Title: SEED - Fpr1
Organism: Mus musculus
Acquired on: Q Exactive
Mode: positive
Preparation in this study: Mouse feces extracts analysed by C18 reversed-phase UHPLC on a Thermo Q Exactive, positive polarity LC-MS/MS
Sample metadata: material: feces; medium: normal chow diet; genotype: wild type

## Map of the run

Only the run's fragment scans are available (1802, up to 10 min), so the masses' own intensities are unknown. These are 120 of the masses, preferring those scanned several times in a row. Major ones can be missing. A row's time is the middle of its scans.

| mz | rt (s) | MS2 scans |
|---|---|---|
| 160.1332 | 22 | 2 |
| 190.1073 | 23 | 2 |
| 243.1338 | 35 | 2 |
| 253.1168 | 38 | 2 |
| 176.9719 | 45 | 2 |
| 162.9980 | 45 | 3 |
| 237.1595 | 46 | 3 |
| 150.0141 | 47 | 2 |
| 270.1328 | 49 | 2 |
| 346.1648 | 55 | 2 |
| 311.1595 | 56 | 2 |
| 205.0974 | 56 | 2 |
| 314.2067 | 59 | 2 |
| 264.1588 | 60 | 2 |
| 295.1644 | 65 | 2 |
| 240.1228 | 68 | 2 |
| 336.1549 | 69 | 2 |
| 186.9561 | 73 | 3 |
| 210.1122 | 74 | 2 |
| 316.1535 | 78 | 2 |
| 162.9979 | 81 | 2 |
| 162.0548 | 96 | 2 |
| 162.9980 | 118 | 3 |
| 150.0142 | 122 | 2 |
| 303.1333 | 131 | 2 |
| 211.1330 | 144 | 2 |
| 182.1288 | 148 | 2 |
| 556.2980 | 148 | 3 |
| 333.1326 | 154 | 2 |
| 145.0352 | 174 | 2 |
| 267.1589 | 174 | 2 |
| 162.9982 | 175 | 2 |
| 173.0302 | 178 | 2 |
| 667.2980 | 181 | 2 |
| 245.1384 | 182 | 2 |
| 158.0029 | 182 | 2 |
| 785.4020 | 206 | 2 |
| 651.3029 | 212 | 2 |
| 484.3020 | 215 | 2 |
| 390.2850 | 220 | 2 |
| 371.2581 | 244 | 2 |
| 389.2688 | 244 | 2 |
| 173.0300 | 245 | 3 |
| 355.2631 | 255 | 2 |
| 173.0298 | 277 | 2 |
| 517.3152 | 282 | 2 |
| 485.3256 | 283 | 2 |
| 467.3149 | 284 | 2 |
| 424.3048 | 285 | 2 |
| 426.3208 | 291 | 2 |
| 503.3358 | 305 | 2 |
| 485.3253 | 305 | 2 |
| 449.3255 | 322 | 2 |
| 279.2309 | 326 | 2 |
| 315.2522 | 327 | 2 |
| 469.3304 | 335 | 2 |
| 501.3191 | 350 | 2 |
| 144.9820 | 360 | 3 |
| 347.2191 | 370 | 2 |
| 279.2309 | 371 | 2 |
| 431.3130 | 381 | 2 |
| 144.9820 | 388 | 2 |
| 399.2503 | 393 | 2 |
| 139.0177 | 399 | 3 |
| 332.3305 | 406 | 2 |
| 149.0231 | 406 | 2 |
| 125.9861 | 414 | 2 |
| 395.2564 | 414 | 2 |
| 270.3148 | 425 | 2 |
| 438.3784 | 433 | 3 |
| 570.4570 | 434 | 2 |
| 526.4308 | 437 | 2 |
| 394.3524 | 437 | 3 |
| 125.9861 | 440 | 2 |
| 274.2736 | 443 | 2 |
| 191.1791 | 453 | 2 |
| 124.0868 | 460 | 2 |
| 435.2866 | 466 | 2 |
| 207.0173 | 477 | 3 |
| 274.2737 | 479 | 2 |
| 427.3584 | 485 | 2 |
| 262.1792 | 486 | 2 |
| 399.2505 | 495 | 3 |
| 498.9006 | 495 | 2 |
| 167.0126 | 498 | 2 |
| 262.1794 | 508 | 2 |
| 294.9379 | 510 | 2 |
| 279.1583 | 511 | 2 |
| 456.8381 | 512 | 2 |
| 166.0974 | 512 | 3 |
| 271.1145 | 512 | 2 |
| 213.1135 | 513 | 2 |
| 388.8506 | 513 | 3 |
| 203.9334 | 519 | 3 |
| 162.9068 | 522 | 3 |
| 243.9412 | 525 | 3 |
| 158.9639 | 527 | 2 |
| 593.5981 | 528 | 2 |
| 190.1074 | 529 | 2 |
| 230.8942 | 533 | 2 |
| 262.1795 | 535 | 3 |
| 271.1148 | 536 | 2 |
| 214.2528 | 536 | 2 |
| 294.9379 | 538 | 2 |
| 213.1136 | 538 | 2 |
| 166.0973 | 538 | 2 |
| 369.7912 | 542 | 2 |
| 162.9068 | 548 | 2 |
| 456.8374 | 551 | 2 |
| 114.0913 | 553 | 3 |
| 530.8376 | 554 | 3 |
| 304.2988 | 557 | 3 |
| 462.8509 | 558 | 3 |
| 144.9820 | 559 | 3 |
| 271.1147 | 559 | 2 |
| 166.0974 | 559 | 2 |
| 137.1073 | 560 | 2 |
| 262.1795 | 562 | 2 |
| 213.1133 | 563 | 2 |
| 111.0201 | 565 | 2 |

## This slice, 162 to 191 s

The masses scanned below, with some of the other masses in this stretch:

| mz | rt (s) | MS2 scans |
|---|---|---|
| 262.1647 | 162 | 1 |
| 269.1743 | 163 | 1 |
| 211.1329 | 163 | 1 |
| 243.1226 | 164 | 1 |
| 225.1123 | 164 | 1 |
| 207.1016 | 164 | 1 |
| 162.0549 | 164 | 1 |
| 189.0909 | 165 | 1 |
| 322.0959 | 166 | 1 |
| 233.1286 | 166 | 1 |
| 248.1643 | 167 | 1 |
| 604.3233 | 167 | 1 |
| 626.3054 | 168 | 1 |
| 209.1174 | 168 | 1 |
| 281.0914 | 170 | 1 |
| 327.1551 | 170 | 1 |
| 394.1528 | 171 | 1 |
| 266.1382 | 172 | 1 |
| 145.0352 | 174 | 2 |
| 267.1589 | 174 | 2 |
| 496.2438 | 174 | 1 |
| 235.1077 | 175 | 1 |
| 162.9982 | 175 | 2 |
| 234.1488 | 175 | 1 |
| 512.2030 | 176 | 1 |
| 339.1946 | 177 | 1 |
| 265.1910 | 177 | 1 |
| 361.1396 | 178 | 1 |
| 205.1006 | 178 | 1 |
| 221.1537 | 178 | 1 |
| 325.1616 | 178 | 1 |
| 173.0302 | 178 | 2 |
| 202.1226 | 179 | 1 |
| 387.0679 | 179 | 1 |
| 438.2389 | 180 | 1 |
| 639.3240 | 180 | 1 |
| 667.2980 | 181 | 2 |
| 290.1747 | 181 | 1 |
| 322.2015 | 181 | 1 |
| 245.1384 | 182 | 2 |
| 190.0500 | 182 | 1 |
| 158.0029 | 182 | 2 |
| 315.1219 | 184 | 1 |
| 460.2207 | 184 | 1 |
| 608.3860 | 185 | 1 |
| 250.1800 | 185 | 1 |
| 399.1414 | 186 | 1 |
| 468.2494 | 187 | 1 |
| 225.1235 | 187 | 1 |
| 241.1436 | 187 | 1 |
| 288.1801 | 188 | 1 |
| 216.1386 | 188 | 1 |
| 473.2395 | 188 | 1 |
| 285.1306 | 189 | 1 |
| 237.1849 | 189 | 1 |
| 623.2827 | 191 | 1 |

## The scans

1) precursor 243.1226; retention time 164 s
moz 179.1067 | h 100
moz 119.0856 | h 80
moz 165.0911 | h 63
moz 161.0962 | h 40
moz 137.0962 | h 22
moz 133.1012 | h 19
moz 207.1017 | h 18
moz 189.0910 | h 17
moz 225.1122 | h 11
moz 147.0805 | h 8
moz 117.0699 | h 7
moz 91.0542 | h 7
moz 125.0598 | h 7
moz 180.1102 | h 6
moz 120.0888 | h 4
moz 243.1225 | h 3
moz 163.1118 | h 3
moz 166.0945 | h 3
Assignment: Composition C12H19O5+; not identified further.

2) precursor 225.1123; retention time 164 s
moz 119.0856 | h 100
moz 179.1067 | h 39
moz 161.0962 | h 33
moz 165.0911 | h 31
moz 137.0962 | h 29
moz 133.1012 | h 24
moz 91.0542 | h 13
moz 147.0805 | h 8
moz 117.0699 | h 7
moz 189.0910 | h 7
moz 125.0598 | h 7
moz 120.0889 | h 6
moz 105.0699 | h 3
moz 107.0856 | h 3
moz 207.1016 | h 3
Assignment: Composition C12H17O4+; not identified further.

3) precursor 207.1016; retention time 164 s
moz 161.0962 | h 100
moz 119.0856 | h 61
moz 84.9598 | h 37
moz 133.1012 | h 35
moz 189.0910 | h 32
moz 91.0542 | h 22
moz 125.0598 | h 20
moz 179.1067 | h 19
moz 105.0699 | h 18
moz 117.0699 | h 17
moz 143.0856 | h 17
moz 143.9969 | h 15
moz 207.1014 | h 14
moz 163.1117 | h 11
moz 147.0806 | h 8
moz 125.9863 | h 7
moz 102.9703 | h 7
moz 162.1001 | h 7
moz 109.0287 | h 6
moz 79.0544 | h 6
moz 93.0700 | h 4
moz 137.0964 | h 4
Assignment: Composition C12H15O3+; not identified further.
Structure candidates for C12H14O3 [M+H]+, most likely first:
8% 4-methyl-2-oxatricyclo[6.3.1.04,12]dodec-7-ene-3,9-dione, CC12CCC=C3C(=O)CCC(OC1=O)C32
8% 3a,4,5,6,9,10-hexahydro-1H-benzo[d][1]benzofuran-2,8-dione, O=C1C=C2CCCC3OC(=O)CC23CC1
6% CC12CCC(=O)C1C1(C=CC(=O)O1)CC2
78% other

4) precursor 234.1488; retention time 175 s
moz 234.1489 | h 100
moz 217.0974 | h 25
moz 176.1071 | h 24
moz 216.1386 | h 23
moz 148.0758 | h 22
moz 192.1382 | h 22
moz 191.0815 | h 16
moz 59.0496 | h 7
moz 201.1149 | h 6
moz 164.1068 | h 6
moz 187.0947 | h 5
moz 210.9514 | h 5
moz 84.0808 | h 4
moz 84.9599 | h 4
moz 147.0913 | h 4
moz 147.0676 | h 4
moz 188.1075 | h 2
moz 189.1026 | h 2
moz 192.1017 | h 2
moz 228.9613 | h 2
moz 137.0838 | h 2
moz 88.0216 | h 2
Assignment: Neutral losses: H2O to 216.1386, C2H2O to 192.1382. Composition C14H20NO2+; not identified further.

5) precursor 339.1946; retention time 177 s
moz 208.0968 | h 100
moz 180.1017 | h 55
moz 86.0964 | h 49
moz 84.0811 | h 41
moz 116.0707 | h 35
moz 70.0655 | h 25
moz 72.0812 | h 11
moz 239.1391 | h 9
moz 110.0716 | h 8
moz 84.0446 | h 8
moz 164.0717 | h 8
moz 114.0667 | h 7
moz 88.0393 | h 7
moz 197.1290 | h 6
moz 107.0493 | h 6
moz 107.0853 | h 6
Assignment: By mass alone: 116.0707 C5H10NO2+, 86.0964 C5H12N+, 84.0811 C5H10N+, 72.0812 C4H10N+, 70.0655 C4H8N+. No formula scored well. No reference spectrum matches.

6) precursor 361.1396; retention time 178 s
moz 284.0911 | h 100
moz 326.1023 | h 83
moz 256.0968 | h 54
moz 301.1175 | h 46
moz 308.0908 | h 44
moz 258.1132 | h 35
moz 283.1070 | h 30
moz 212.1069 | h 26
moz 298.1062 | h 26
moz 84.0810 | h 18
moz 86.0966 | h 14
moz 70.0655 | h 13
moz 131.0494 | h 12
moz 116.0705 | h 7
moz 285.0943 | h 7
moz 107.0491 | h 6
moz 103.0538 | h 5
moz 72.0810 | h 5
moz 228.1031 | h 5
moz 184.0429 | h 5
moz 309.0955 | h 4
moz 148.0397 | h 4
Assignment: Neutral losses: H2O + NH3 to 326.1023. Ion formula probably C18H21N2O6+. This scan alone may not settle the call.

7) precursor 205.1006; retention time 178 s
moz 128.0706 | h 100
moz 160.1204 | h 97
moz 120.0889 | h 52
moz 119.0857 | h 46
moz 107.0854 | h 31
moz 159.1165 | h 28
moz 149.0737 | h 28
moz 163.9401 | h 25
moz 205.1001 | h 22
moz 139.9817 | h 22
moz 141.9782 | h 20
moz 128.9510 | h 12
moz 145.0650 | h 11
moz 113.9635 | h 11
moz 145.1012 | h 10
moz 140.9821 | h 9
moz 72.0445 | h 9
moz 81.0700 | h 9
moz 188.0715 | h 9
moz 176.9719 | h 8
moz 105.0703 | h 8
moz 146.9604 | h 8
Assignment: Ion formula probably C8H17N2O2S+. This scan alone may not settle the call.

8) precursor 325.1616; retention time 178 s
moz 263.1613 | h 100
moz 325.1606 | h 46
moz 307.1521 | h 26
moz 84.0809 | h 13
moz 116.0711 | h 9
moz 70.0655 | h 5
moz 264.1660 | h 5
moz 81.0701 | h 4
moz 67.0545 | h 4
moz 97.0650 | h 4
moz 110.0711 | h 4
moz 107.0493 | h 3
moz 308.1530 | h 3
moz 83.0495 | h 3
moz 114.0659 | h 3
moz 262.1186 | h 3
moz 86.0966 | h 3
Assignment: Neutral losses: H2O to 307.1521. By mass alone: 116.0711 C5H10NO2+, 84.0809 C5H10N+, 70.0655 C4H8N+. Candidate ion formulas, none certain: C12H25N2O8+, score 0.09. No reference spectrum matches.

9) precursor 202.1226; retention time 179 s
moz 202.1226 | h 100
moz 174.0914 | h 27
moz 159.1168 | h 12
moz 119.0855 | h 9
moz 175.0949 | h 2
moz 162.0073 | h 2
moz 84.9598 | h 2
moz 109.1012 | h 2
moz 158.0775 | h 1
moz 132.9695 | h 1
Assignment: Neutral losses: C2H4 to 174.0914, HNCO to 159.1168. Ion formula probably C13H16NO+.

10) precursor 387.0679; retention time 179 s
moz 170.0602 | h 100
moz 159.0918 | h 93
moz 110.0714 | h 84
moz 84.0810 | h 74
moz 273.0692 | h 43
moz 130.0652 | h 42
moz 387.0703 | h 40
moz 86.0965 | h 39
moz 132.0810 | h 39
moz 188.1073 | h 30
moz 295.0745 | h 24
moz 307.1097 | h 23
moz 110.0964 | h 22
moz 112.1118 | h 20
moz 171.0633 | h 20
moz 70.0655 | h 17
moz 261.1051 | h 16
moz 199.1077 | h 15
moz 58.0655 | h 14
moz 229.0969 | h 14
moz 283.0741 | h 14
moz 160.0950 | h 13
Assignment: By mass alone: 159.0918 C10H11N2+, 130.0652 C9H8N+, 110.0714 C5H8N3+, 86.0965 C5H12N+, 84.0810 C5H10N+. No formula scored well. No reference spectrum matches.

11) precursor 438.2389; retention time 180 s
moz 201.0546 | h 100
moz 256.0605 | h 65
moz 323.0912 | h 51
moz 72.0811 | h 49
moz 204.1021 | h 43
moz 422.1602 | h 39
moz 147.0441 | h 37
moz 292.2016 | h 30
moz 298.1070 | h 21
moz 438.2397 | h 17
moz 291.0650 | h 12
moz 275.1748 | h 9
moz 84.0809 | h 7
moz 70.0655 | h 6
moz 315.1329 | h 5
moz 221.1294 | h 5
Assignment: [M+H]+ of C25H31N3O4; probably Dicoumaroyl Spermidine, O=C(C=Cc1ccc(O)cc1)NCCCCNCCCNC(=O)C=Cc1ccc(O)cc1 or a near isomer. This scan alone may not settle the call.
Structure candidates for C25H31N3O4 [M+H]+, most likely first:
34% Dicoumaroyl Spermidine, O=C(C=Cc1ccc(O)cc1)NCCCCNCCCNC(=O)C=Cc1ccc(O)cc1
8% O=C1CC(c2ccc(O)cc2)NCCCN(C(=O)C=Cc2ccc(O)cc2)CCCCN1
58% other

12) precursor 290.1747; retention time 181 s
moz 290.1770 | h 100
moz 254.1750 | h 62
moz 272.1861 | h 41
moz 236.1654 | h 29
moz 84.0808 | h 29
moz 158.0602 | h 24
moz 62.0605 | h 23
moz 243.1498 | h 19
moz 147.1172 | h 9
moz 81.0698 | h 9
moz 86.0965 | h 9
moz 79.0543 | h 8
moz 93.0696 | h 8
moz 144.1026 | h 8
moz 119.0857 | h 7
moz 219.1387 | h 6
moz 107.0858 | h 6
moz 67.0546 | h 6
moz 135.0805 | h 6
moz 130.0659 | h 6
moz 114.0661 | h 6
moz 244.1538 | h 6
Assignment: By mass alone: 147.1172 C11H15+, 86.0965 C5H12N+, 84.0808 C5H10N+, 81.0698 C6H9+, 62.0605 C2H8NO+. No formula scored well. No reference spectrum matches.

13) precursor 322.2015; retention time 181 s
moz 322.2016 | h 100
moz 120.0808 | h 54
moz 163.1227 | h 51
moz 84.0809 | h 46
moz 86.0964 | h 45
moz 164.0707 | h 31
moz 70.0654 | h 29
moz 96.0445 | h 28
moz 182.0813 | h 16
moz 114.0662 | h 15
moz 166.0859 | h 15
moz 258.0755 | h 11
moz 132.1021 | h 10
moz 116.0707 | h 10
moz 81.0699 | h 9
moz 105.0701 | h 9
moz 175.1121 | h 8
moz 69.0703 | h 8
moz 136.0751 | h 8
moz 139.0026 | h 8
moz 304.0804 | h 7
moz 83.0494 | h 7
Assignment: Ion formula probably C18H28NO4+. This scan alone may not settle the call.

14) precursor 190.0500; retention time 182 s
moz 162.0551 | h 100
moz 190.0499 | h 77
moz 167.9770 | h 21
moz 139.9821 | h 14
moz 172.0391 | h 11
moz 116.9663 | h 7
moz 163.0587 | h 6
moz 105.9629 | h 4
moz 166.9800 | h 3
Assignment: Neutral losses: H2O to 172.0391, CO to 162.0551. [M+H]+ of C10H7NO3; probably Kynurenic acid, O=C(O)c1cc(=O)c2ccccc2[nH]1 or a near isomer. Class: Quinolines and derivatives.
Structure candidates for C10H7NO3 [M+H]+, most likely first:
22% Kynurenic acid, O=C(O)c1cc(=O)c2ccccc2[nH]1
78% other

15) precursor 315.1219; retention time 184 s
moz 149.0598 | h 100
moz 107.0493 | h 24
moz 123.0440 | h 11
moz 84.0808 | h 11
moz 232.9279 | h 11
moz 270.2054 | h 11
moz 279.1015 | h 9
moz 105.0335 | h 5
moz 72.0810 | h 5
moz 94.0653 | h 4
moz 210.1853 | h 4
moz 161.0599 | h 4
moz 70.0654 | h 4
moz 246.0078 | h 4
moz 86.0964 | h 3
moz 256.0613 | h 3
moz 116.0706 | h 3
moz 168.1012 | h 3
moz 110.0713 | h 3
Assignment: By mass alone: 123.0440 C7H7O2+, 107.0493 C7H7O+, 84.0808 C5H10N+. No formula scored well. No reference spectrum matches.

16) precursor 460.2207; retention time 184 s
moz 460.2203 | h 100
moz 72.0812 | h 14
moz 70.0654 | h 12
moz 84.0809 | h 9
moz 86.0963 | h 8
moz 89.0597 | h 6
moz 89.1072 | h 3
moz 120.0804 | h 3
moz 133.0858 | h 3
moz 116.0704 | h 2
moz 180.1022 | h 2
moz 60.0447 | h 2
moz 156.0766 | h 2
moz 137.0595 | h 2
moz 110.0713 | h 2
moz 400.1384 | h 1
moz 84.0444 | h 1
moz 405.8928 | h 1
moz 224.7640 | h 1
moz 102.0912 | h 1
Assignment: Appears at about the same time as scan 11, and the two masses fit one molecule, C25H31N3O4, as [M+H]+ there and [M+Na]+ here. [M+Na]+ of C25H31N3O4; a weak lead is Dicoumaroyl Spermidine, O=C(C=Cc1ccc(O)cc1)NCCCCNCCCNC(=O)C=Cc1ccc(O)cc1 or something close to it. Another ion of the same compound would help confirm this.

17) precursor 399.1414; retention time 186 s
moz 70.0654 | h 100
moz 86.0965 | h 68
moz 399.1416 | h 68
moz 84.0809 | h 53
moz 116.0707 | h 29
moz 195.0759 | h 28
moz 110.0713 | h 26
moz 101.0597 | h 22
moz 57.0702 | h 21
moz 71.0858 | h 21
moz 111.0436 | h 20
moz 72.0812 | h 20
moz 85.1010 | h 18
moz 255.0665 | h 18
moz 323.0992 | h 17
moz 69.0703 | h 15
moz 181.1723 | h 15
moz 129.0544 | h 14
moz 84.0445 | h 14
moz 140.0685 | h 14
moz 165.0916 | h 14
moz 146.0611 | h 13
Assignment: By mass alone: 116.0707 C5H10NO2+, 110.0713 C5H8N3+, 86.0965 C5H12N+, 84.0809 C5H10N+, 70.0654 C4H8N+. No formula scored well. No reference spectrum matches.

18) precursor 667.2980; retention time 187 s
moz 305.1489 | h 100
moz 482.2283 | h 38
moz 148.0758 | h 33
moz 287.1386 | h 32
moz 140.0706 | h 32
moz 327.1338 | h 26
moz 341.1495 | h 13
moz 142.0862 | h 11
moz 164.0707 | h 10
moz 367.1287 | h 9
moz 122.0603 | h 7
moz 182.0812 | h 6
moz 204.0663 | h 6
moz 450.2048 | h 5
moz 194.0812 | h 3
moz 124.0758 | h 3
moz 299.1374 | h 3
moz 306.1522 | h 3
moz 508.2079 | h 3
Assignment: Likely formula C34H42N4O10 ([M+H]+, ion C34H43N4O10+).
Structure candidates for C34H42N4O10 [M+H]+, most likely first:
7% COC(=O)C1C(=O)c2c([nH]c(CC3NC(=O)C(C)=C3CCO)c2C)C1c1[nH]c(CC2NC(=O)C(C(O)CO)=C2C)c(C)c1CCC(=O)O (in silico)
3% Cc1c(C=O)[nH]c(Cc2[nH]c3c(c2C)C(=O)C(C(=O)O)C3c2[nH]c(CC3NC(=O)C(C(O)CO)C3C)c(C)c2CCC(=O)O)c1CCO (in silico)
90% other

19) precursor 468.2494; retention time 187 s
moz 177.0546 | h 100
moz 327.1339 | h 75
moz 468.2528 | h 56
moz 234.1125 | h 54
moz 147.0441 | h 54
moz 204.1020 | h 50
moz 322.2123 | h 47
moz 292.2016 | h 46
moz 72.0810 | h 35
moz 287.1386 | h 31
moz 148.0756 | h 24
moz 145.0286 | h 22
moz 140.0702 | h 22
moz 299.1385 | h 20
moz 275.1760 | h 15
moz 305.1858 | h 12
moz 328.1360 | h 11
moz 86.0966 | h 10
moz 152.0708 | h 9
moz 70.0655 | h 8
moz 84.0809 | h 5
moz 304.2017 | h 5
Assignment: By mass alone: 152.0708 C8H10NO2+, 86.0966 C5H12N+, 84.0809 C5H10N+, 72.0810 C4H10N+, 70.0655 C4H8N+. Candidate ion formulas, none certain: C26H34N3O5+, score 0.43. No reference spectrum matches. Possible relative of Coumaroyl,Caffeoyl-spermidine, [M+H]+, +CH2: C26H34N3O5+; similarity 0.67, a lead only.

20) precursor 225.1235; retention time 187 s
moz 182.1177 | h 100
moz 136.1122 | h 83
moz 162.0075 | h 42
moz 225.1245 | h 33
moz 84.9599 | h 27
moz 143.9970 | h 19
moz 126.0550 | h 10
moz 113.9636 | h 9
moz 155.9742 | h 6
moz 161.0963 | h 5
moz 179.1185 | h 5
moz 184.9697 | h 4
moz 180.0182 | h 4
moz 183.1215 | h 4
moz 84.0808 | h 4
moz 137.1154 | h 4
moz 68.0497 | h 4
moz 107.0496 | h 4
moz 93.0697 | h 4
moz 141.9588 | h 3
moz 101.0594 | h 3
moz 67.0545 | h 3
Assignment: Neutral losses: HNCO to 182.1177. Likely formula C11H16N2O3 ([M+H]+, ion C11H17N2O3+).

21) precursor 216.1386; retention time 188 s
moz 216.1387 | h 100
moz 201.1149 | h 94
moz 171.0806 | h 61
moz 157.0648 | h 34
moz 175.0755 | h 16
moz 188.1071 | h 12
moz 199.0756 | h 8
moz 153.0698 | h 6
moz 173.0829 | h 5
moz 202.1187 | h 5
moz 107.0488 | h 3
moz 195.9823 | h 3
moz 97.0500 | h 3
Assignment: Neutral losses: C2H4 to 188.1071, C2H7N to 171.0806, C3H9N to 157.0648. Ion formula probably C14H18NO+.

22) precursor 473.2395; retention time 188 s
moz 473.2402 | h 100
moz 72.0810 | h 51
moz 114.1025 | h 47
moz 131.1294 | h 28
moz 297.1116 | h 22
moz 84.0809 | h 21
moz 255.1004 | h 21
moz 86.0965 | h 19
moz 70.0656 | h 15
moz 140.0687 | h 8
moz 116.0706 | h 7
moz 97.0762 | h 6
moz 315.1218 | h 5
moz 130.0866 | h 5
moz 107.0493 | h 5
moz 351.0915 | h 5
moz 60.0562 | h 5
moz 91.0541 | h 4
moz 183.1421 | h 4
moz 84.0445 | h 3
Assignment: Likely formula C24H32N4O6 ([M+H]+, ion C24H33N4O6+). This scan alone may not settle the call.

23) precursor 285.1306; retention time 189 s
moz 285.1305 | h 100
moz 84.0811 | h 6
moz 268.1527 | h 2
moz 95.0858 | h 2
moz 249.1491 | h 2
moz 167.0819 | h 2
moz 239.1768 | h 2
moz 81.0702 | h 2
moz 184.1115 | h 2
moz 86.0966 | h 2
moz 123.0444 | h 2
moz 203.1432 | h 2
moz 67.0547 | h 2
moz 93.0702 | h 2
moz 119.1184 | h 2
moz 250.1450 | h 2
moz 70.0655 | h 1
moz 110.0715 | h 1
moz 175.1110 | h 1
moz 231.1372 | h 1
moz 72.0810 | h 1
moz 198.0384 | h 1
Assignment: By mass alone: 167.0819 C8H11N2O2+, 95.0858 C7H11+, 86.0966 C5H12N+, 84.0811 C5H10N+, 81.0702 C6H9+. No formula scored well. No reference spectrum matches.

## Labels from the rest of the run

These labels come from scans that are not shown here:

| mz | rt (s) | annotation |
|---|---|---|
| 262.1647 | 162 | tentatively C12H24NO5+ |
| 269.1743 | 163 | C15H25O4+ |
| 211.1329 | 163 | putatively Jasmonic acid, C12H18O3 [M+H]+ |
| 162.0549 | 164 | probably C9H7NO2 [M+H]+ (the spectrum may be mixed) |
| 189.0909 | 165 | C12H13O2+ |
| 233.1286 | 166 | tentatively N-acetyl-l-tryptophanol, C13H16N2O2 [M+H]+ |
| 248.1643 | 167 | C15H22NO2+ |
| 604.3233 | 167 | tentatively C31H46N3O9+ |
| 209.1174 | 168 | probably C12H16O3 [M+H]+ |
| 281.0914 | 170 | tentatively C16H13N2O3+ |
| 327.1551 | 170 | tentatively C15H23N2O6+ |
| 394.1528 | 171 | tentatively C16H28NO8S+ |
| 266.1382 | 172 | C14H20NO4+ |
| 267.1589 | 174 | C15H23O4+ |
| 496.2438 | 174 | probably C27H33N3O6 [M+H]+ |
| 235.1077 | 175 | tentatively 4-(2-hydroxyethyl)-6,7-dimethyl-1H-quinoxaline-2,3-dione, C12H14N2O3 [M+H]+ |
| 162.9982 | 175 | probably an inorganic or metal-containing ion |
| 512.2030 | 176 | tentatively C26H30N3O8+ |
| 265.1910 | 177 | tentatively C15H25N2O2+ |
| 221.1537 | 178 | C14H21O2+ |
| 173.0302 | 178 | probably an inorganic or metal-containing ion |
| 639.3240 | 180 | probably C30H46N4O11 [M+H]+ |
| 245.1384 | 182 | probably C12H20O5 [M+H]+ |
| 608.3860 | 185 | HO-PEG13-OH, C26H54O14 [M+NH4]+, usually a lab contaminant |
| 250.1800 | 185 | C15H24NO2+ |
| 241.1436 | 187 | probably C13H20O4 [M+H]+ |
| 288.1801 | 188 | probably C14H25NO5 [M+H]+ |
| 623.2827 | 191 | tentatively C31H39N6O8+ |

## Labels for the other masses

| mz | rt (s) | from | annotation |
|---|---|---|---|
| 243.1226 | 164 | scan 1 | C12H19O5+ |
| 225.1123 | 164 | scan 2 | C12H17O4+ |
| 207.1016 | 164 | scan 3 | C12H15O3+ |
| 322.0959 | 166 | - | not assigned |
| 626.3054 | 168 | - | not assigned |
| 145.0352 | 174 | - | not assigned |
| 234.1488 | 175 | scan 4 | C14H20NO2+ |
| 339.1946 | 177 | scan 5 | not assigned |
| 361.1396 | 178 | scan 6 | tentatively C18H21N2O6+ |
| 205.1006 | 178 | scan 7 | tentatively C8H17N2O2S+ |
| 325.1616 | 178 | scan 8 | not assigned |
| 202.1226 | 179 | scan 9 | tentatively C13H16NO+ |
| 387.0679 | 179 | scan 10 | not assigned |
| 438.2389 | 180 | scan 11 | likely Dicoumaroyl Spermidine or an isomer, C25H31N3O4 [M+H]+ |
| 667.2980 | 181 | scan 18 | probably C34H42N4O10 [M+H]+ |
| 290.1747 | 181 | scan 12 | not assigned |
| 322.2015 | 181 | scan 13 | tentatively C18H28NO4+ |
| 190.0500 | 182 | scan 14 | likely Kynurenic acid or an isomer, C10H7NO3 [M+H]+ |
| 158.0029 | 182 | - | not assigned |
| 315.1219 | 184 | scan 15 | not assigned |
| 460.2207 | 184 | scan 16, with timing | probably [M+Na]+ of the molecule that gives 438.2389 (likely Dicoumaroyl Spermidine or an isomer) |
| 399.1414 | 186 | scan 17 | not assigned |
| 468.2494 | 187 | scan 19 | not assigned |
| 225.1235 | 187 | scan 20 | probably C11H16N2O3 [M+H]+ |
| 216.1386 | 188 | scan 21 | tentatively C14H18NO+ |
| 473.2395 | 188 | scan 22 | probably C24H32N4O6 [M+H]+ |
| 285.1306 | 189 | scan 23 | not assigned |
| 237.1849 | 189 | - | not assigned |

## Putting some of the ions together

- At 180 s, 2 masses probably come from one molecule, likely Dicoumaroyl Spermidine or an isomer (C25H31N3O4): 438.2389 [M+H]+ and 460.2207 [M+Na]+.